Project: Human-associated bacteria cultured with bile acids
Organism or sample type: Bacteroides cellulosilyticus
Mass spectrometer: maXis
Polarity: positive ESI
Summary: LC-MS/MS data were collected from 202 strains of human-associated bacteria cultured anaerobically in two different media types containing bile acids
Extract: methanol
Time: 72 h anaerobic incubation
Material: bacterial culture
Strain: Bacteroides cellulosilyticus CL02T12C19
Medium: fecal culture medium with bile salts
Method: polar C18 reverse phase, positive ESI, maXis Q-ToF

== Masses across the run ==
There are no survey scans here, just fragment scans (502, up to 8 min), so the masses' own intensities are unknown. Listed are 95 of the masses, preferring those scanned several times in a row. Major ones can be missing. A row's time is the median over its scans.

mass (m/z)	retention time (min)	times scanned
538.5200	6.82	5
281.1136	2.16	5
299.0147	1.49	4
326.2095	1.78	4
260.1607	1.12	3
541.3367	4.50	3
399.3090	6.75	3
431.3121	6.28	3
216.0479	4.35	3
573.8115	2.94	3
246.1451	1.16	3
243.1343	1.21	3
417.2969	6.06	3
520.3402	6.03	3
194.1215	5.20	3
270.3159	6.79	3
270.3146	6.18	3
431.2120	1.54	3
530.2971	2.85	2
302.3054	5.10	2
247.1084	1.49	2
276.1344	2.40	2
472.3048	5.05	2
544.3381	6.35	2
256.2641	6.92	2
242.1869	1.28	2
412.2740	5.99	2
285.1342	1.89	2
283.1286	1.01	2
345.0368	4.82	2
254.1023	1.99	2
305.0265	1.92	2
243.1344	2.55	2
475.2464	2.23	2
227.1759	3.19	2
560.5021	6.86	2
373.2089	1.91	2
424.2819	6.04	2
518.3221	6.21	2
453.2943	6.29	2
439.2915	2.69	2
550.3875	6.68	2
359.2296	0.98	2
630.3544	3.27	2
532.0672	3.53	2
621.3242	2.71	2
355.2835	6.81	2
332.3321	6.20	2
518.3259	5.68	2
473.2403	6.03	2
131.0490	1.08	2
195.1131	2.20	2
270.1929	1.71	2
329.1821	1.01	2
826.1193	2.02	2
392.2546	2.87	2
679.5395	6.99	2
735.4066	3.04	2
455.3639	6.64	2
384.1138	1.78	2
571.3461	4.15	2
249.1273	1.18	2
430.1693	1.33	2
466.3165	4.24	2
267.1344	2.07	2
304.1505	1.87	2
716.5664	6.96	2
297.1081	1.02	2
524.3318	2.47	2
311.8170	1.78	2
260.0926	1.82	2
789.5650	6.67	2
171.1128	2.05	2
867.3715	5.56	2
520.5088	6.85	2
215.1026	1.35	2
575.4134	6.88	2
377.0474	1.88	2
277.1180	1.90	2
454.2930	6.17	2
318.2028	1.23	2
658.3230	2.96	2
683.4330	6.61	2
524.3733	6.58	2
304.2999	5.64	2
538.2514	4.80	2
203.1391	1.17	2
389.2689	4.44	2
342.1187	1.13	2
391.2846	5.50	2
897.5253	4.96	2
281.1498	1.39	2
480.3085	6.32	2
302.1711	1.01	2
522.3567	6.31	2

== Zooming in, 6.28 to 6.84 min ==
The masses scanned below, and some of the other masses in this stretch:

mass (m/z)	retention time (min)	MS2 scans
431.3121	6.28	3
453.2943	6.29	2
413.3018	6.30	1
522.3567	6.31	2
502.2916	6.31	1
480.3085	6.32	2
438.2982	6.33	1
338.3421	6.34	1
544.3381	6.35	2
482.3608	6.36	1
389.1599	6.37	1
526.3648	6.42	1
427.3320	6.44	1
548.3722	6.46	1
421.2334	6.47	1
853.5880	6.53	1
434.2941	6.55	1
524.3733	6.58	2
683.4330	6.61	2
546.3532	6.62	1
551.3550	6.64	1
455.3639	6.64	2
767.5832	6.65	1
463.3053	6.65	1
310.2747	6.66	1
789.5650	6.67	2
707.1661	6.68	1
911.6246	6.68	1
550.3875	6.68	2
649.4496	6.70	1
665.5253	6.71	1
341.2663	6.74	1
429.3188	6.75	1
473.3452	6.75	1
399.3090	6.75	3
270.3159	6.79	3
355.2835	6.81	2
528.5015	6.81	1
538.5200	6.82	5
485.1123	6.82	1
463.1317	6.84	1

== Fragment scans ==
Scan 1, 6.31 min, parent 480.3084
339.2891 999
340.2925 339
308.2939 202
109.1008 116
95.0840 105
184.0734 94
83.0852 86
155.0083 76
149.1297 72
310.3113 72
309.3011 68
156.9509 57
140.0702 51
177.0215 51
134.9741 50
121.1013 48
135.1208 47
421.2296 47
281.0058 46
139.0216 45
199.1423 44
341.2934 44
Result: Mass differences fit C2H8NO4P to 339.2891. The ion is C23H47NO7P+. Estimated probability 0.98. Likely class: Glycerophospholipids. A better scan would help confirm this.

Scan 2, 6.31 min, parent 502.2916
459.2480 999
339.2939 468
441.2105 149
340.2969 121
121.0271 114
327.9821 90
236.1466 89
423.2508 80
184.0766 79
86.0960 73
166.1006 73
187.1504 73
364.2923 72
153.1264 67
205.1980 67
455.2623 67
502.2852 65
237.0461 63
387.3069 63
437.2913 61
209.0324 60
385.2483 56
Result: Fragments: 459.2480 C21H41NaO7P+, 423.2508 C20H40O7P+. A weak lead: LPE 18:1, C23H46NO7P, [M+Na]+. Estimated probability 0.58.

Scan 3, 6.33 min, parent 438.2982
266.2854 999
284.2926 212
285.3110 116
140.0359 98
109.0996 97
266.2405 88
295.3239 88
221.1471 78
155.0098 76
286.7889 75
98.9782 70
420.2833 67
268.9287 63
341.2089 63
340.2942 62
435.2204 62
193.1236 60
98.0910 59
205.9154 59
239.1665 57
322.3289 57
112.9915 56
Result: Fragments: 341.2089 C15H34O6P+, 155.0098 C3H8O5P+. The ion is C21H45NO6P+.

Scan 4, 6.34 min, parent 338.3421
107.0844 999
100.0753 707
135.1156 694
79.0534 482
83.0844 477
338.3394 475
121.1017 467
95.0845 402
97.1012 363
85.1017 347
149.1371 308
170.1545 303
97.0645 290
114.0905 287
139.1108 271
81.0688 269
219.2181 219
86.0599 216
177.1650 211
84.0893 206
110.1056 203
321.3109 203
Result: Peaks explained: 107.0844 C8H11+, 100.0753 C5H10NO+. A weak lead: FA 22:1 amide, C22H43NO, [M+H]+. Estimated probability 0.56.

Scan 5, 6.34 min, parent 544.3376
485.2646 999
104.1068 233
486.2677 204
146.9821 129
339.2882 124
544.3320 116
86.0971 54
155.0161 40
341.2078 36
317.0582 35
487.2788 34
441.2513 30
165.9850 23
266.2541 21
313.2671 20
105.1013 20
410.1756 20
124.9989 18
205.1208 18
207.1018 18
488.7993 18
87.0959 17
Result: C26H52NNaO7P+; most likely C26H52NO7P as [M+Na]+. No structure assigned. A better scan would help confirm this. Estimated probability 0.77.

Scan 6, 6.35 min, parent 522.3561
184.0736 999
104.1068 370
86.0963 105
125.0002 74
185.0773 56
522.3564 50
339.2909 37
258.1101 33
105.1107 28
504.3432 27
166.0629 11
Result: Comes out with scan 5, and together they fit one molecule, C26H52NO7P, as [M+Na]+ there and [M+H]+ here. Fragment formulas: 184.0736 C5H15NO4P+, 125.0002 C2H6O4P+, 104.1068 C5H14NO+, 86.0963 C5H12N+. lysophosphatidylcholine; LPC 18:1; C26H52NO7P; [M+H]+. The chain is known only by its carbons and double bonds.

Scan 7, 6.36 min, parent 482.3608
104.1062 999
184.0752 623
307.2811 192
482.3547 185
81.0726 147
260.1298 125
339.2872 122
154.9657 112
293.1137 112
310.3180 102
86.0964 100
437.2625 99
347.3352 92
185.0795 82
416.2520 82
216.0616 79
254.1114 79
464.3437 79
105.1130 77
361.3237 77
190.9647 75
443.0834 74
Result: The ion is C24H53NO6P+. A better scan would help confirm this.

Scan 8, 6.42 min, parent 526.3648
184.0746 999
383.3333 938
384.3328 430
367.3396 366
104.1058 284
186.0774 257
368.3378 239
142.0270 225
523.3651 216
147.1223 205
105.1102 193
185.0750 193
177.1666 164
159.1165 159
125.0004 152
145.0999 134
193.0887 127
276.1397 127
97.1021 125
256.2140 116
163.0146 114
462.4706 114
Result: Low-mass fragments fit 159.1165 C12H15+. No confident formula. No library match.

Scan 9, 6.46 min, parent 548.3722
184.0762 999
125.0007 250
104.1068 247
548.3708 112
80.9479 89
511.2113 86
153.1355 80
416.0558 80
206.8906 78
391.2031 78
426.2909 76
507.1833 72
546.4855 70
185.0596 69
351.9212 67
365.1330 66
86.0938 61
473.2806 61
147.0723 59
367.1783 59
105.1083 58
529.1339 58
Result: Assigned product ions: 185.0596 C12H9O2+, 184.0762 C12H10NO+, 104.1068 C5H14NO+. C28H55NO7P+; most likely C28H54NO7P as [M+H]+. No structure assigned. Estimated probability 0.80. Likely class: Glycerophospholipids.

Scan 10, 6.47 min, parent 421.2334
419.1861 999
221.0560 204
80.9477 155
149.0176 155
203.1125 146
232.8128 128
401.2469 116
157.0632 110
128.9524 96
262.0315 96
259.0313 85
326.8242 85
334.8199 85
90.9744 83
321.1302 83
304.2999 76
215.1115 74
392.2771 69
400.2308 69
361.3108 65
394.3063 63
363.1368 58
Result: The ion is C18H39NaO7P+. A better scan would help confirm this. Much of the strong signal is not assigned to this ion.

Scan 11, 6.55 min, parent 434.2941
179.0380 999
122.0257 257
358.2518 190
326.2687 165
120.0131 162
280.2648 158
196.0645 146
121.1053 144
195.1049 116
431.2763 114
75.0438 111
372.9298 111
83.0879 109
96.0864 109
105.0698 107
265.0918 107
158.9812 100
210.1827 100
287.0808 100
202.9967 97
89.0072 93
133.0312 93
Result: Assigned product ions: 326.2687 C19H36NO3+, 195.1049 C8H19O3S+, 75.0438 C3H7O2+. Ion formula probably C22H44NO5S+.

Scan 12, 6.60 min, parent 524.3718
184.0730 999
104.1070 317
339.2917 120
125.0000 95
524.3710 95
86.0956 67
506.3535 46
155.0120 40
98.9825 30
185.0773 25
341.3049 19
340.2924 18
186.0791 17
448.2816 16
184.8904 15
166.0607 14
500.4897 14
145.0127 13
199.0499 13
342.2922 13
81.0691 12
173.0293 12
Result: Fragments are those of a lysophosphatidylcholine. Mass fits LPC 18:0, C26H54NO7P, as [M+H]+.

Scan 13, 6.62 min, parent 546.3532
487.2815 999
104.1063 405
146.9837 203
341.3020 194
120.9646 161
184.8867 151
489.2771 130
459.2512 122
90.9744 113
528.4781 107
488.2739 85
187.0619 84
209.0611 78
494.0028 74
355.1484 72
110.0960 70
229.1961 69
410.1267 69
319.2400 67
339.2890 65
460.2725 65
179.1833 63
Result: Comes out with scan 12, and the two masses fit one molecule, C26H54NO7P, as [M+H]+ there and [M+Na]+ here. So this ion is probably C26H54NNaO7P+.

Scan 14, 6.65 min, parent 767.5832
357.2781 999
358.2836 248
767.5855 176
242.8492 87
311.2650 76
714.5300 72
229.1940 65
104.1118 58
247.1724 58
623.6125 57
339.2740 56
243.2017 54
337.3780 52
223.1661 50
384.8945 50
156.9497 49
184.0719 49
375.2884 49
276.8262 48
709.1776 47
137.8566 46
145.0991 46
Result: Fragments: 357.2781 C24H37O2+, 229.1940 C17H25+. C48H79O7+; most likely C48H78O7 as [M+H]+. No structure assigned. Estimated probability 0.79. Likely class: Steroids and steroid derivatives.
Candidates for C48H78O7 [M+H]+, with the chance of each: CC(CCC(=O)OC1CCC2(C)C(C1)CC(O)C1C2CCC2(C)C(C(C)CCC(=O)O)CCC12)C1CCC2C3C(O)CC4CC(O)CCC4(C)C3CCC12C: 0.14; CC(CCC(=O)OC1CCC2(C)C(CCC3C2CC(O)C2(C)C(C(C)CCC(=O)O)CCC32)C1)C1CCC2C3CCC4CC(O)CCC4(C)C3CC(O)C12C: 0.05; CC(CCC(=O)OC1CCC2(C)C(C1)CC(O)C1C2CCC2(C)C(C(C)CCC(=O)O)CCC12)C1CCC2C3CC(O)C4CC(O)CCC4(C)C3CCC12C: 0.04; other: 0.77

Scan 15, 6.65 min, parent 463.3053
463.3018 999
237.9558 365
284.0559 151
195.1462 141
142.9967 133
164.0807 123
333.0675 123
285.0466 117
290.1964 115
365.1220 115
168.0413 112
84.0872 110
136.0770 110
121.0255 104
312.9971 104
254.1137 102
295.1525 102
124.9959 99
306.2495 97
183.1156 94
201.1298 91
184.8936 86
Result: Assigned ions: 295.1525 C16H23O5+, 183.1156 C14H15+, 142.9967 C5H3O5+. Ion formula probably C27H43O6+. Much of the strong signal is not assigned to this ion.

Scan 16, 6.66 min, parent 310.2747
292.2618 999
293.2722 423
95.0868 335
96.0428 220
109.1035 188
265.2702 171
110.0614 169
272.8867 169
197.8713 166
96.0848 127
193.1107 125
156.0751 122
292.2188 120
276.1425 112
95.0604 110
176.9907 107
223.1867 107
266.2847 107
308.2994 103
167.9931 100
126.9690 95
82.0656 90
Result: Mass differences fit CO2 to 266.2847. Fragment formulas: 292.2618 C19H34NO+, 266.2847 C18H36N+, 82.0656 C5H8N+. The ion is C19H36NO2+.

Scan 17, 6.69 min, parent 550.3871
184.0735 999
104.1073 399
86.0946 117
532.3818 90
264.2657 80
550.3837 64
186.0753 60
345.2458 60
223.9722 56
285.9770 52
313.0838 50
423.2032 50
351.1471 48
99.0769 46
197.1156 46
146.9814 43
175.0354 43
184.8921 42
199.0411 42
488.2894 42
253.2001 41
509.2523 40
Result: Fragment formulas: 184.0735 C5H15NO4P+, 175.0354 C3H12O6P+, 104.1073 C5H14NO+. Probably LPC 20:1, C28H56NO7P, as [M+H]+. Estimated probability 0.74.

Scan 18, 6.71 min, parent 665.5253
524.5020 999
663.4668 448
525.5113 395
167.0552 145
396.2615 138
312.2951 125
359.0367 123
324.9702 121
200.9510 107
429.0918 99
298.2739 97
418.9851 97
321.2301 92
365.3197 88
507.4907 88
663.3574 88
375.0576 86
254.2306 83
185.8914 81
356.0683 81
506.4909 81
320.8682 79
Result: Ion formula probably C35H74N2O7P+. A better scan would help confirm this. Estimated probability 0.72.

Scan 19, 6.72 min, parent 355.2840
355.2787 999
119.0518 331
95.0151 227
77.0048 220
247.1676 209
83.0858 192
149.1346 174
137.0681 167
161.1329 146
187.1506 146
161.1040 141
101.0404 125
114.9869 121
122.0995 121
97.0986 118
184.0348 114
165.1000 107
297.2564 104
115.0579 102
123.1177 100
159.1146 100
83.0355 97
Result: Low-mass fragments fit 83.0858 C6H11+. No confident formula. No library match.

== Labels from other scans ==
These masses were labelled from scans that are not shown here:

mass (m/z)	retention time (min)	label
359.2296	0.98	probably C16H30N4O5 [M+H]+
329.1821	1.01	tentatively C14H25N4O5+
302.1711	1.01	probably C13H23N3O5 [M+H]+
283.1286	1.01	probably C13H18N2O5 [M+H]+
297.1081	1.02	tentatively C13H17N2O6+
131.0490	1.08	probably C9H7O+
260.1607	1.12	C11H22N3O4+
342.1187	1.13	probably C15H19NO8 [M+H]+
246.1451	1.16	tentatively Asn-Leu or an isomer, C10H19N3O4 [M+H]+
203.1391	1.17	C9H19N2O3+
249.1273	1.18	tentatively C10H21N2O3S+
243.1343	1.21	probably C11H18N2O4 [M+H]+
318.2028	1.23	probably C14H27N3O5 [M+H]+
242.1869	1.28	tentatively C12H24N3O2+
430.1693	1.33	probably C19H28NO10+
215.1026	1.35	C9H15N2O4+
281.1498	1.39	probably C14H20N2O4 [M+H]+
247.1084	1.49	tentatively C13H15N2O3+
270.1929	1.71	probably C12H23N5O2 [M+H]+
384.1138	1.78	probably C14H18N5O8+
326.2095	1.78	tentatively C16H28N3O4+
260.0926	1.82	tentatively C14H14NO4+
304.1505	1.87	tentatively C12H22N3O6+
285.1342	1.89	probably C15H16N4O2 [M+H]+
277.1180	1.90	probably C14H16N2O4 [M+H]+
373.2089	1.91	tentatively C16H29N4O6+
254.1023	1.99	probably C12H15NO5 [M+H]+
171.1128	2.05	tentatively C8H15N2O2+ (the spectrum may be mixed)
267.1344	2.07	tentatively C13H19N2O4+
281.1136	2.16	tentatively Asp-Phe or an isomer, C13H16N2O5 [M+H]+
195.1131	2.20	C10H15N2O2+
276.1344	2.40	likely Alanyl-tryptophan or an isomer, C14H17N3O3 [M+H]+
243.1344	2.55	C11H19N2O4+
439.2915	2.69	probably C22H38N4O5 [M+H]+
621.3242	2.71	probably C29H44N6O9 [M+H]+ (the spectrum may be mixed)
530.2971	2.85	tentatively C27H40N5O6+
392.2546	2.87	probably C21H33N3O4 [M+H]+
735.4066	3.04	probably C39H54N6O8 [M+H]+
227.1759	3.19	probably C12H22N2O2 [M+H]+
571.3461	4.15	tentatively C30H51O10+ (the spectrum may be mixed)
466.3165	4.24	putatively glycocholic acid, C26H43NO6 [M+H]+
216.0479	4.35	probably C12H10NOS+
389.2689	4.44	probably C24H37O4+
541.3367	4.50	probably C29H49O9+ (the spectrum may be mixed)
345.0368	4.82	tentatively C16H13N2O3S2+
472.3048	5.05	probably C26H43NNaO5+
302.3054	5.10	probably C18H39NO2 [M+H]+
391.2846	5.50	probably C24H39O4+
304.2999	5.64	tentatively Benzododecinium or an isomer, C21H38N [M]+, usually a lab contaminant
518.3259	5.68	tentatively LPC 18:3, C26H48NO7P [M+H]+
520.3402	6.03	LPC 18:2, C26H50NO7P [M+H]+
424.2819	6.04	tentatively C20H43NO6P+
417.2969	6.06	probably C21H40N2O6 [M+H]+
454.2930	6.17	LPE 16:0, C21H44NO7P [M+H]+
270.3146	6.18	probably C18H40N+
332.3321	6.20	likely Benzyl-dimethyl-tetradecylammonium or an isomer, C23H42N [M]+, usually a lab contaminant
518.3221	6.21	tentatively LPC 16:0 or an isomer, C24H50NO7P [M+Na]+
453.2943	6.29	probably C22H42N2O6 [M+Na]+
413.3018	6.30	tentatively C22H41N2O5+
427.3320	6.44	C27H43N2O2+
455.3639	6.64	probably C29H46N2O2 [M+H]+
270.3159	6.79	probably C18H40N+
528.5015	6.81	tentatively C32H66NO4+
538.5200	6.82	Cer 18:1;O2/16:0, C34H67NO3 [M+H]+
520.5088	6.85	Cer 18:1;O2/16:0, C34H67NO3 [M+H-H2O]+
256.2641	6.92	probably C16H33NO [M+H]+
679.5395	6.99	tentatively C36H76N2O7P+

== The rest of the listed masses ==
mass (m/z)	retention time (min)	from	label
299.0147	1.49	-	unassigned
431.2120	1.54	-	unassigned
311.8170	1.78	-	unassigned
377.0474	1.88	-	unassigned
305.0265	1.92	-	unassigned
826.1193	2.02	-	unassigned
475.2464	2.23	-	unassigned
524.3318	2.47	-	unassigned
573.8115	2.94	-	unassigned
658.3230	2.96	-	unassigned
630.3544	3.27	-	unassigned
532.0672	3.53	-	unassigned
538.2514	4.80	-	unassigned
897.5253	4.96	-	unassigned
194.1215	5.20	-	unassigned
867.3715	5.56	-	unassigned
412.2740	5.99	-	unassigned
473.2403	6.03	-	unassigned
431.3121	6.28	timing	probably [M+H]+ of the molecule that gives 453.2943 (C22H42N2O6)
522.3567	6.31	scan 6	LPC 18:1, C26H52NO7P [M+H]+
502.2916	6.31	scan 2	tentatively LPE 18:1, C23H46NO7P [M+Na]+
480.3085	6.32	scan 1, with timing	probably [M+H]+ of the molecule that gives 502.2916 (tentatively LPE 18:1)
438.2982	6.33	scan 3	probably C21H45NO6P+
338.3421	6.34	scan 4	tentatively FA 22:1 amide, C22H43NO [M+H]+, usually a lab contaminant
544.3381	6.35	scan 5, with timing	probably [M+Na]+ of the molecule that gives 522.3567 (LPC 18:1)
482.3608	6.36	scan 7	probably C24H53NO6P+
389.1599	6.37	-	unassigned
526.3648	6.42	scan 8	unassigned
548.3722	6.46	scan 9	probably C28H54NO7P [M+H]+
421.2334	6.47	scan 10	probably C18H39NaO7P+ (the spectrum may be mixed)
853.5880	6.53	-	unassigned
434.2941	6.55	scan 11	tentatively C22H44NO5S+
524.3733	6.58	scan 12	LPC 18:0, C26H54NO7P [M+H]+
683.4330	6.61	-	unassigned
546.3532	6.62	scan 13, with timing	probably [M+Na]+ of the molecule that gives 524.3733 (LPC 18:0)
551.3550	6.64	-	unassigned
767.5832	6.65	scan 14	probably C48H78O7 [M+H]+
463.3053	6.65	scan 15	tentatively C27H43O6+ (the spectrum may be mixed)
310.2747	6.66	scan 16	probably C19H36NO2+
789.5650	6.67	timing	probably [M+Na]+ of the molecule that gives 767.5832 (C48H78O7)
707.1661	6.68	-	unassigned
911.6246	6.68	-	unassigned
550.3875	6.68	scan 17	likely LPC 20:1, C28H56NO7P [M+H]+
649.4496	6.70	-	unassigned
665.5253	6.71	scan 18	tentatively C35H74N2O7P+
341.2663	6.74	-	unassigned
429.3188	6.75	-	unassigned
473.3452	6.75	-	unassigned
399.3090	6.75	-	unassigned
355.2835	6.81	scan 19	unassigned
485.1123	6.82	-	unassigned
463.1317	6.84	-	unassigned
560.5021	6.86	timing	probably [M+Na]+ of the molecule that gives 538.5200 (Cer 18:1;O2/16:0)
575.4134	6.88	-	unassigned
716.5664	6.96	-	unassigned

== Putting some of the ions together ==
- At 6.29 min, 2 masses probably come from one molecule, C22H42N2O6: 453.2943 [M+Na]+ and 431.3121 [M+H]+.
- At 6.31 min, 2 masses probably come from one molecule, LPC 18:1 (C26H52NO7P): 522.3567 [M+H]+ and 544.3381 [M+Na]+.
- At 6.31 min, 2 masses probably come from one molecule, tentatively LPE 18:1 (C23H46NO7P): 502.2916 [M+Na]+ and 480.3085 [M+H]+.
- At 6.58 min, 2 masses probably come from one molecule, LPC 18:0 (C26H54NO7P): 524.3733 [M+H]+ and 546.3532 [M+Na]+.
- At 6.65 min, 2 masses probably come from one molecule, C48H78O7: 767.5832 [M+H]+ and 789.5650 [M+Na]+.
- At 6.82 min, 2 masses probably come from one molecule, Cer 18:1;O2/16:0 (C34H67NO3): 538.5200 [M+H]+ and 560.5021 [M+Na]+.